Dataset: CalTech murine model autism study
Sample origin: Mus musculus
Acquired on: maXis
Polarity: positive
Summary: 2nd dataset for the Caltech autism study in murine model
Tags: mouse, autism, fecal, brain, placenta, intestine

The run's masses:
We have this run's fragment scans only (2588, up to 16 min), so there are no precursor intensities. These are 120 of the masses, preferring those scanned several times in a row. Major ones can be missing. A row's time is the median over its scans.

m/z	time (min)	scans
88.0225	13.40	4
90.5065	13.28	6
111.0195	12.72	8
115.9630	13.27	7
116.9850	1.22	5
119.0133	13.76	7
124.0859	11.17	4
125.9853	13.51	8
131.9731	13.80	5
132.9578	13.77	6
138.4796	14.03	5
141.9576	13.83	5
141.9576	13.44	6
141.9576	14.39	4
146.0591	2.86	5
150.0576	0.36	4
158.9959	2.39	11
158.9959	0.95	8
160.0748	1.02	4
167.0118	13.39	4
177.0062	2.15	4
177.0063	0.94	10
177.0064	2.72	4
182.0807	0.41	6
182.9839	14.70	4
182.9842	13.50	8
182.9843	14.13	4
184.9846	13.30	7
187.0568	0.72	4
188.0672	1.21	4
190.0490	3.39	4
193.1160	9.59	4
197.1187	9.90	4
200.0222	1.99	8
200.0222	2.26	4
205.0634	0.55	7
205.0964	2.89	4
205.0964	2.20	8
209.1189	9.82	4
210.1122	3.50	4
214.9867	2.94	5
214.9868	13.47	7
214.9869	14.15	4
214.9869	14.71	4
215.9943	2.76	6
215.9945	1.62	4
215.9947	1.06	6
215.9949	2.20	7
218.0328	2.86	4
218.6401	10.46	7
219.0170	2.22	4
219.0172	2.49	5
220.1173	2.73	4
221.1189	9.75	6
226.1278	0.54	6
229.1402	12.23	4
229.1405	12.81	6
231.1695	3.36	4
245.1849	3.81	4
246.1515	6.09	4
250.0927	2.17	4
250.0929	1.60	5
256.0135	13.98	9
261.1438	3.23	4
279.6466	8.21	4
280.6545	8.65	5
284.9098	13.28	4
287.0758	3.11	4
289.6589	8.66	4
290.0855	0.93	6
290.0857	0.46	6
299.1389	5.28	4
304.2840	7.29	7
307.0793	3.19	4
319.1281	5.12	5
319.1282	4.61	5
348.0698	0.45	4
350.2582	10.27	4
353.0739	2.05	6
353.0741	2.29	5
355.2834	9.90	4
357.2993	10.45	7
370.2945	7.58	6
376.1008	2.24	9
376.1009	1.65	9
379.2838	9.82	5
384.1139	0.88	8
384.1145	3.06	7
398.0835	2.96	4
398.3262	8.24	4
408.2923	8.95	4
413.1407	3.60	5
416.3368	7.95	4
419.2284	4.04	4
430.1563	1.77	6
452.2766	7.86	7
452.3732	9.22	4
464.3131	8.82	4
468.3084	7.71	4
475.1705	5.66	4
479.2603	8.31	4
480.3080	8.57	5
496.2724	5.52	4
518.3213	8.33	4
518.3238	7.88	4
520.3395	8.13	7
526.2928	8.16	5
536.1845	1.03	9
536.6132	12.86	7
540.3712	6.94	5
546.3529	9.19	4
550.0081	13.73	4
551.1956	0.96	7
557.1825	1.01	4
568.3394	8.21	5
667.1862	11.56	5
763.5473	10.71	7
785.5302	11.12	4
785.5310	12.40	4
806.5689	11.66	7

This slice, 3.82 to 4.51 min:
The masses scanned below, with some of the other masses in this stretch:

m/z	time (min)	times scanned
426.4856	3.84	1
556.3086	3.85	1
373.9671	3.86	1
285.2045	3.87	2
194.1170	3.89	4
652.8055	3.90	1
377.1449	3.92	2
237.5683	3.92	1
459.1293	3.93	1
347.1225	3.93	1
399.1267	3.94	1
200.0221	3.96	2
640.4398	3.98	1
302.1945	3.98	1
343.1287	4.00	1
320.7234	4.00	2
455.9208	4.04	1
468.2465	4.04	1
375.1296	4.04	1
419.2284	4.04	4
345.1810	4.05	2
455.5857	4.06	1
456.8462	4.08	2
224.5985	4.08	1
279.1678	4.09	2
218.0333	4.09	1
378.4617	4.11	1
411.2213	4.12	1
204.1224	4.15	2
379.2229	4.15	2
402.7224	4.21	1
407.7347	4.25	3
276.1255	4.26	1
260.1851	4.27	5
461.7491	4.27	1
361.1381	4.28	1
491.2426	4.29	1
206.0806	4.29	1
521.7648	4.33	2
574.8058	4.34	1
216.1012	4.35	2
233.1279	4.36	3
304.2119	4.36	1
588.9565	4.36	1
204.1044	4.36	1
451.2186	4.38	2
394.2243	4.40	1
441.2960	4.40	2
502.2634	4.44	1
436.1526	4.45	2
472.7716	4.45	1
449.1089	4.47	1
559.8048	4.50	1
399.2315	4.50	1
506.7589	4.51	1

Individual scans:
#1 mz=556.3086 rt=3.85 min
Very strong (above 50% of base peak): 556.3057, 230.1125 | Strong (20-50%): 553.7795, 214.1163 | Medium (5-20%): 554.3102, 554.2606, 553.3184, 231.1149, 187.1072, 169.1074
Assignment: Fragments with one fitting formula: 169.1074 C7H13N4O+.

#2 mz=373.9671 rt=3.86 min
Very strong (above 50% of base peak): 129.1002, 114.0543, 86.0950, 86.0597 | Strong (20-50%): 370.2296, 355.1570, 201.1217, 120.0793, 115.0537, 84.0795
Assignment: Fragments with one fitting formula: 115.0537 C9H7+, 114.0543 C5H8NO2+, 86.0597 C4H8NO+.

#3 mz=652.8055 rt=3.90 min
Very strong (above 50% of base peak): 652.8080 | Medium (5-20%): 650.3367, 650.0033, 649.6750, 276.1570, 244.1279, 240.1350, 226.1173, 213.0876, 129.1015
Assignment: Fragments with one fitting formula: 129.1015 C6H13N2O+.

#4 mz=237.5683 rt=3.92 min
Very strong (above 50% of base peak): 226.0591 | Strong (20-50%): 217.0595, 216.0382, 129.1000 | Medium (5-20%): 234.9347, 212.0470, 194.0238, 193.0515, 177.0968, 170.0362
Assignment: No annotation.

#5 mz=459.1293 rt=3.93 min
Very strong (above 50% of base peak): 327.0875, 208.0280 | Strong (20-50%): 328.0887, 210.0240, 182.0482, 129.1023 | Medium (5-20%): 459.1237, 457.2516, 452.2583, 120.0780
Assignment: Best ion formula, uncertain: C16H23N6O8S+. Confidence 0.62.
Structure candidates for C16H22N6O8S [M+H]+, most likely first: CSc1nc(NC(=O)NC(C(=O)O)C(C)O)c2ncn(C3OC(CO)C(O)C3O)c2n1, p=43% | other, p=57%
Peaks: 459.1237: C16H23N6O8S+ (precursor) | 208.0280: C7H6N5OS+ | 182.0482: C6H8N5S+ | 129.1023: C6H13N2O+

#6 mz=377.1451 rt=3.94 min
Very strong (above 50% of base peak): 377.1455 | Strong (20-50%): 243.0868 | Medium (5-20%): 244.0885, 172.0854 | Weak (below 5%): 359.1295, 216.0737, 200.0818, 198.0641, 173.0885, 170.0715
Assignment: C17H20N4O6, seen as [M+H]+. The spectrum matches Riboflavin, Cc1cc2nc3c(O)nc(=O)nc-3n(CC(O)C(O)C(O)CO)c2cc1C (MSI level 2). Regioisomers cannot be ruled out by MS2.
Peaks: 377.1455: C17H21N4O6+ (precursor) | 243.0868: C12H11N4O2+ (piece *n1c2nc(=O)nc(O)c-2nc2cc(C)c(C)cc21) | 198.0641: C11H8N3O+ | 172.0854: C10H10N3+

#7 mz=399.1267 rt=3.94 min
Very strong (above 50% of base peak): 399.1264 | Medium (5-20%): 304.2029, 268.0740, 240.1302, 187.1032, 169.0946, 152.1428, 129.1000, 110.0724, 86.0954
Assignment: Comes out with scan 6, and together they fit one molecule, C17H20N4O6, as [M+H]+ there and [M+Na]+ here. That would make the ion C17H20N4NaO6+.

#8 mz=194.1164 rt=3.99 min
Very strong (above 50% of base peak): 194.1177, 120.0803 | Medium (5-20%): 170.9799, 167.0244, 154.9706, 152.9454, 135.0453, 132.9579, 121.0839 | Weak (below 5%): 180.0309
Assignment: Best ion formula, uncertain: C11H16NO2+. Confidence 0.55.
Peaks: 194.1177: C11H16NO2+ (precursor) | 120.0803: C8H10N+

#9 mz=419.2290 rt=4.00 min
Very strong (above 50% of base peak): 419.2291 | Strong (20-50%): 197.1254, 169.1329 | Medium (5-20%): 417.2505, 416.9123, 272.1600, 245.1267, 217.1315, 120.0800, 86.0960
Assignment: Fragments with one fitting formula: 169.1329 C9H17N2O+, 120.0800 C8H10N+, 86.0960 C5H12N+. Possible markers: 120.0800 (phenylalanine immonium), 86.0960 (leucine or isoleucine immonium).

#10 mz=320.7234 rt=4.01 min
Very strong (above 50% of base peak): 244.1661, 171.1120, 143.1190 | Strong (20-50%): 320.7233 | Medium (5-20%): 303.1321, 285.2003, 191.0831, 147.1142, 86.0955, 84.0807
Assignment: Fragments with one fitting formula: 86.0955 C5H12N+, 84.0807 C5H10N+. Possible markers: 86.0955 (leucine or isoleucine immonium), 84.0807 (lysine or pipecolate immonium).

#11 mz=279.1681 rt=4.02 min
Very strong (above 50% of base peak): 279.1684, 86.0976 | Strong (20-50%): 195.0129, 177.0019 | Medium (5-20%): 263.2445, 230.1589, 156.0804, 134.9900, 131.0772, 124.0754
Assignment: Fragments with one fitting formula: 124.0754 C7H10NO+.

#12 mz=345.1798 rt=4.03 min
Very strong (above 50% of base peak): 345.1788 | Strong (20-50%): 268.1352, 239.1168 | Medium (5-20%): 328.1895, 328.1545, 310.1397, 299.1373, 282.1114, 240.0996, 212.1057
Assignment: Best ion formula, uncertain: C19H25N2O4+.

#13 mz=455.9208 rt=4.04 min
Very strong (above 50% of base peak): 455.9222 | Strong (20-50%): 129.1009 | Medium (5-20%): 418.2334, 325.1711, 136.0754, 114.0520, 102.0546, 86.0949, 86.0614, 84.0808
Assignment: Fragments with one fitting formula: 136.0754 C8H10NO+, 102.0546 C4H8NO2+, 84.0808 C5H10N+. Possible markers: 136.0754 (tyrosine immonium), 84.0808 (lysine or pipecolate immonium).

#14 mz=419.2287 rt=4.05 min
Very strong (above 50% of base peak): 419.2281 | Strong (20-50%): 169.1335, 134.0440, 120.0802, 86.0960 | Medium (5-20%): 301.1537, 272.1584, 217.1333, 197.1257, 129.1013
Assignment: Fragments with one fitting formula: 129.1013 C6H13N2O+, 120.0802 C8H10N+, 86.0960 C5H12N+. Possible markers: 120.0802 (phenylalanine immonium), 86.0960 (leucine or isoleucine immonium).

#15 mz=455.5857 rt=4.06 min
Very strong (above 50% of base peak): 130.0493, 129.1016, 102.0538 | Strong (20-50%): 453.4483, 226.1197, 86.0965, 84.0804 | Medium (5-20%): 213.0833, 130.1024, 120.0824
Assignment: Fragments with one fitting formula: 130.0493 C5H8NO3+, 129.1016 C6H13N2O+, 102.0538 C4H8NO2+, 86.0965 C5H12N+, 84.0804 C5H10N+. Possible markers: 86.0965 (leucine or isoleucine immonium), 84.0804 (lysine or pipecolate immonium).

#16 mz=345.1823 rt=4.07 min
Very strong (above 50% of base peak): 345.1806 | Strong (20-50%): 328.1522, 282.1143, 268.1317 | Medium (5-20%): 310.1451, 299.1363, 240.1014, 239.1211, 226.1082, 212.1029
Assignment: Neutral losses: H2O + NH3 to 310.1451.

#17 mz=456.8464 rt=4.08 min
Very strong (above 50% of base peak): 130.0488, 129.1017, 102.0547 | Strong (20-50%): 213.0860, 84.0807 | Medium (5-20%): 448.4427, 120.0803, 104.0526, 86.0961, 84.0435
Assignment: Fragments with one fitting formula: 130.0488 C5H8NO3+, 129.1017 C6H13N2O+, 120.0803 C8H10N+, 102.0547 C4H8NO2+, 86.0961 C5H12N+, 84.0807 C5H10N+, 84.0435 C4H6NO+. Possible markers: 86.0961 (leucine or isoleucine immonium), 84.0807 (lysine or pipecolate immonium).

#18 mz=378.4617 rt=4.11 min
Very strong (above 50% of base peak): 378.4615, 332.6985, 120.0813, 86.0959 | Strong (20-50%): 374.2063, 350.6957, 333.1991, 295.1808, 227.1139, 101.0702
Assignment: Fragments with one fitting formula: 101.0702 C4H9N2O+, 86.0959 C5H12N+. Possible markers: 86.0959 (leucine or isoleucine immonium).

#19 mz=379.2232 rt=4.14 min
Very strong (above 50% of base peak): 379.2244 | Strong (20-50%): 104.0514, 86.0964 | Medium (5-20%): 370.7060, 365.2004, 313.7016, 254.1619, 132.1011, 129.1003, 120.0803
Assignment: Fragments with one fitting formula: 132.1011 C6H14NO2+, 120.0803 C8H10N+, 86.0964 C5H12N+. Possible markers: 120.0803 (phenylalanine immonium), 86.0964 (leucine or isoleucine immonium).

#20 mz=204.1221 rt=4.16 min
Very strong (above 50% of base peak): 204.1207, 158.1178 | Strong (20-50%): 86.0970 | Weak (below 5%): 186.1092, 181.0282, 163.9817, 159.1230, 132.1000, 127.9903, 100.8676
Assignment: The ion is C9H18NO4+. A better scan would help confirm this.

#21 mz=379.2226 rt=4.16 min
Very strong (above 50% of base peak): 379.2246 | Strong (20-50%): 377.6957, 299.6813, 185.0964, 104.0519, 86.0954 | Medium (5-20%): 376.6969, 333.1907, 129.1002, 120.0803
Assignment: Fragments with one fitting formula: 120.0803 C8H10N+, 86.0954 C5H12N+. Possible markers: 120.0803 (phenylalanine immonium), 86.0954 (leucine or isoleucine immonium).

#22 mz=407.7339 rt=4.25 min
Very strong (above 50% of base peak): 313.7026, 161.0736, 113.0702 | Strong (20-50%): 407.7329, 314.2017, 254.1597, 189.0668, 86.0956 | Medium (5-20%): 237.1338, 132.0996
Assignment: Fragments with one fitting formula: 113.0702 C5H9N2O+, 86.0956 C5H12N+. Possible markers: 86.0956 (leucine or isoleucine immonium).

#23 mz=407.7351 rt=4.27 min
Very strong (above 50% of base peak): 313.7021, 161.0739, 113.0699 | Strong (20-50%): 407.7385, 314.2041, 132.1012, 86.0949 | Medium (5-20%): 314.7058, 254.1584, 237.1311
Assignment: Fragments with one fitting formula: 132.1012 C6H14NO2+, 113.0699 C5H9N2O+.

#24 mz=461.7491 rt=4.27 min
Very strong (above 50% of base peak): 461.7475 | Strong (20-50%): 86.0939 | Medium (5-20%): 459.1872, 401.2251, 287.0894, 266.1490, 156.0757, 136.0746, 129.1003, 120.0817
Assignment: Fragments with one fitting formula: 156.0757 C6H10N3O2+, 136.0746 C8H10NO+. Possible markers: 136.0746 (tyrosine immonium).

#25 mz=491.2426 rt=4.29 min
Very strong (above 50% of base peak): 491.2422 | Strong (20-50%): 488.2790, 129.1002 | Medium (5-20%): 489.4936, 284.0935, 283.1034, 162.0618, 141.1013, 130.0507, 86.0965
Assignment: Fragments with one fitting formula: 141.1013 C7H13N2O+, 86.0965 C5H12N+. Possible markers: 86.0965 (leucine or isoleucine immonium).

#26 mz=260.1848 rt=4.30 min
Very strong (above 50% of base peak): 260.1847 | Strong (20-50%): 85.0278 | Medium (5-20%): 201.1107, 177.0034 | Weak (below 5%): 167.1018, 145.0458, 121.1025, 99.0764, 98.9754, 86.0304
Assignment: The ion is C13H26NO4+. Confidence 0.99.
Peaks: 260.1847: C13H26NO4+ (precursor) | 201.1107: C10H17O4+ | 85.0278: C4H5O2+

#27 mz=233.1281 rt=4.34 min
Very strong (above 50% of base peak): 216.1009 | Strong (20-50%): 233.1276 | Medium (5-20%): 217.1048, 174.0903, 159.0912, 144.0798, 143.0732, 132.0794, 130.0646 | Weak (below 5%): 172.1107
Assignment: Level 2: Tryptophan ethyl ester | C13H16N2O2 | [M+H]+ | CCOC(=O)C(N)Cc1c[nH]c2ccccc12. Belongs to Organic acids and derivatives / Carboxylic acids and derivatives.
Peaks: 233.1276: C13H17N2O2+ (precursor) | 216.1009: C13H14NO2+ | 174.0903: C11H12NO+ | 172.1107: C12H14N+ | 159.0912: C10H11N2+ tryptophan immonium | 144.0798: C10H10N+ | 132.0794: C9H10N+ (piece *Cc1c[nH]c2ccccc12) | 130.0646: C9H8N+ indolylmethyl (quinolinium)

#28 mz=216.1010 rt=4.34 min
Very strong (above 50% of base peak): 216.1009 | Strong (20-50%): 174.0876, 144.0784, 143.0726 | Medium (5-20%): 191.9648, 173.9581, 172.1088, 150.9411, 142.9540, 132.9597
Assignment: Elutes with scan 27, and together they fit one molecule, C13H16N2O2, as [M+H]+ there and [M+H-NH3]+ here. So this ion is probably C13H14NO2+.

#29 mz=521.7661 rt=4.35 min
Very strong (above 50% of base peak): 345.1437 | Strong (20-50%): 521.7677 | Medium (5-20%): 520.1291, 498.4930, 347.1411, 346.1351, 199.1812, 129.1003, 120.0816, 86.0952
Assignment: Fragments with one fitting formula: 86.0952 C5H12N+.

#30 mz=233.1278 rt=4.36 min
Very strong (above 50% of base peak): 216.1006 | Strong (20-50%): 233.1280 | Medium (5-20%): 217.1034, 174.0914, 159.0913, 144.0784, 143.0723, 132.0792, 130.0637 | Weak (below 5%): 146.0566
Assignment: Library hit: Tryptophan ethyl ester; C13H16N2O2; [M+H]+; CCOC(=O)C(N)Cc1c[nH]c2ccccc12.
Peaks: 233.1280: C13H17N2O2+ (precursor) | 216.1006: C13H14NO2+ | 159.0913: C10H11N2+ tryptophan immonium | 143.0723: C10H9N+• | 132.0792: C9H10N+ (piece *Cc1c[nH]c2ccccc12) | 130.0637: C9H8N+ indolylmethyl (quinolinium)

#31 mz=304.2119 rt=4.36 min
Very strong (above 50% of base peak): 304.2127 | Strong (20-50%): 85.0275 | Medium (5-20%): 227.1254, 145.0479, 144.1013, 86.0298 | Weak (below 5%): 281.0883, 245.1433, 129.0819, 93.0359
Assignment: acylcarnitine; CAR 8:0;O; C15H29NO5; [M+H]+. The places of the oxygens and of any double bond are not determined.
Peaks: 304.2127: C15H30NO5+ (precursor) | 227.1254: C12H19O4+ | 145.0479: C6H9O4+ | 144.1013: C7H14NO2+ | 85.0275: C4H5O2+

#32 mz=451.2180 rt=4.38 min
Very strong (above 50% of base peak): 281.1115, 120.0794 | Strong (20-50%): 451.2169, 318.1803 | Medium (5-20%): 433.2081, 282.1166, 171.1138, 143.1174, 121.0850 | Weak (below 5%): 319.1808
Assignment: Ion C21H31N4O7+, likely [M+H]+ of C21H30N4O7; structure open. Confidence 0.91.
Peaks: 451.2169: C21H31N4O7+ (precursor) | 318.1803: C17H24N3O3+ | 281.1115: C13H17N2O5+ | 143.1174: C7H15N2O+ | 120.0794: C8H10N+

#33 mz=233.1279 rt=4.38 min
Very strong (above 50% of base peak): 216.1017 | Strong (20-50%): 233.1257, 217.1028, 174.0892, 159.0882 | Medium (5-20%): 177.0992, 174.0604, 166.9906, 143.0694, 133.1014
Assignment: The ion is C13H17N2O2+.

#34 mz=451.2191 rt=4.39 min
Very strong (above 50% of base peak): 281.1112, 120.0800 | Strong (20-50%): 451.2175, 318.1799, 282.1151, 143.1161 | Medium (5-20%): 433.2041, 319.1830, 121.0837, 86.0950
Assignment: Ion C21H31N4O7+, likely [M+H]+ of C21H30N4O7; structure open. Confidence 0.91. Class: Polypeptides.
Peaks: 451.2175: C21H31N4O7+ (precursor) | 433.2041: C21H29N4O6+ | 318.1799: C17H24N3O3+ | 281.1112: C13H17N2O5+ | 143.1161: C7H15N2O+ | 120.0800: C8H10N+ | 86.0950: C5H12N+

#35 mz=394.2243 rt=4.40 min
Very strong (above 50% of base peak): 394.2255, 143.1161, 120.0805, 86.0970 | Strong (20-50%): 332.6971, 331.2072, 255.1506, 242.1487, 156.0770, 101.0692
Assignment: Fragments with one fitting formula: 120.0805 C8H10N+. Possible markers: 120.0805 (phenylalanine immonium).

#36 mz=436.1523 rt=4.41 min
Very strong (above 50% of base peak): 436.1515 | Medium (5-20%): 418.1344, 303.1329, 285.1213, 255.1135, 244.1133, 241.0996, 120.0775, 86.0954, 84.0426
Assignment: Fragments with one fitting formula: 86.0954 C5H12N+. Possible markers: 86.0954 (leucine or isoleucine immonium).

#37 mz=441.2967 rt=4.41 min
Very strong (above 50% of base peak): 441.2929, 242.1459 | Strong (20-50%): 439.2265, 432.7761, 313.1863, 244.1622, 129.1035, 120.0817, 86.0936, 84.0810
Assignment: Unassigned.

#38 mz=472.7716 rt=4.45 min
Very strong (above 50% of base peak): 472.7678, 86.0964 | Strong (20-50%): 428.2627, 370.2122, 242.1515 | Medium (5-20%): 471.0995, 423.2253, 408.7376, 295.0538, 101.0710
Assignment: Fragments with one fitting formula: 101.0710 C4H9N2O+, 86.0964 C5H12N+. Possible markers: 86.0964 (leucine or isoleucine immonium).

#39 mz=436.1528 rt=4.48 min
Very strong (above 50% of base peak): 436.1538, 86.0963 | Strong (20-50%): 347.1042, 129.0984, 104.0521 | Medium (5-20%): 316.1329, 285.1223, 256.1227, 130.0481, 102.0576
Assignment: Fragments with one fitting formula: 86.0963 C5H12N+. Possible markers: 86.0963 (leucine or isoleucine immonium).

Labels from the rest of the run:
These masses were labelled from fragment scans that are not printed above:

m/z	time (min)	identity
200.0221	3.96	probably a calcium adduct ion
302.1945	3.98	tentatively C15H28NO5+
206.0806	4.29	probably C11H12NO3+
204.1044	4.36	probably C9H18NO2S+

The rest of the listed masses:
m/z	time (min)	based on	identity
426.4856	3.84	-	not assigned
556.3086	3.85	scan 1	not assigned
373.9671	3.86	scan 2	not assigned
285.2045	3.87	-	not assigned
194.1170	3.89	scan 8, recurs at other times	tentatively C11H16NO2+ (perhaps background, or a peak's tail)
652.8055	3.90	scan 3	not assigned
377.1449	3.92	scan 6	putatively Riboflavin, C17H20N4O6 [M+H]+
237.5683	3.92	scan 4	not assigned
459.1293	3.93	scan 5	tentatively C16H23N6O8S+
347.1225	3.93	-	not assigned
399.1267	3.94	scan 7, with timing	probably [M+Na]+ of the molecule that gives 377.1449 (putatively Riboflavin)
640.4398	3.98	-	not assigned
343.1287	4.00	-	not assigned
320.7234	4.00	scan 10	not assigned
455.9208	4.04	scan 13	not assigned
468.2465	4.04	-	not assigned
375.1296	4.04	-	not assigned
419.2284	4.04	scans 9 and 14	not assigned
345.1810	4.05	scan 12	tentatively C19H25N2O4+
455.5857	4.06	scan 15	not assigned
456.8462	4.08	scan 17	not assigned
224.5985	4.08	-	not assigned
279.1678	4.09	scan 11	not assigned
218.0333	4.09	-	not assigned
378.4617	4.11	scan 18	not assigned
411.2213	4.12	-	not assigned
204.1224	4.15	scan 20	probably C9H18NO4+
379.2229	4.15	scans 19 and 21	not assigned
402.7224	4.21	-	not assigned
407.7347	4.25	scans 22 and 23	not assigned
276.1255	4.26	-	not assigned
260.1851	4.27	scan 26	C13H26NO4+
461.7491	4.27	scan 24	not assigned
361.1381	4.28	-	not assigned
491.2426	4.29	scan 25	not assigned
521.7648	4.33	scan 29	not assigned
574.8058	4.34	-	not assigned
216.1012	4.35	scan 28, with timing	probably [M+H-NH3]+ of the molecule that gives 233.1279 (putatively Tryptophan ethyl ester)
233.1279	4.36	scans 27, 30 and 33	putatively Tryptophan ethyl ester, C13H16N2O2 [M+H]+
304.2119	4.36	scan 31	CAR 8:0;O, C15H29NO5 [M+H]+
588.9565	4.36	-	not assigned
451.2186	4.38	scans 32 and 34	probably C21H30N4O7 [M+H]+
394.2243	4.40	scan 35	not assigned
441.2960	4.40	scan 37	not assigned
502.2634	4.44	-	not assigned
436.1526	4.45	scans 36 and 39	not assigned
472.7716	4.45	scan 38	not assigned
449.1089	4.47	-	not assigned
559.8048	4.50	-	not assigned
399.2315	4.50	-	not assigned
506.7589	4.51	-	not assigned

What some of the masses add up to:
- At 3.92 min, 2 masses probably come from one molecule, putatively Riboflavin (C17H20N4O6): 377.1449 [M+H]+ and 399.1267 [M+Na]+.
- At 4.36 min, 2 masses probably come from one molecule, putatively Tryptophan ethyl ester (C13H16N2O2): 233.1279 [M+H]+ and 216.1012 [M+H-NH3]+.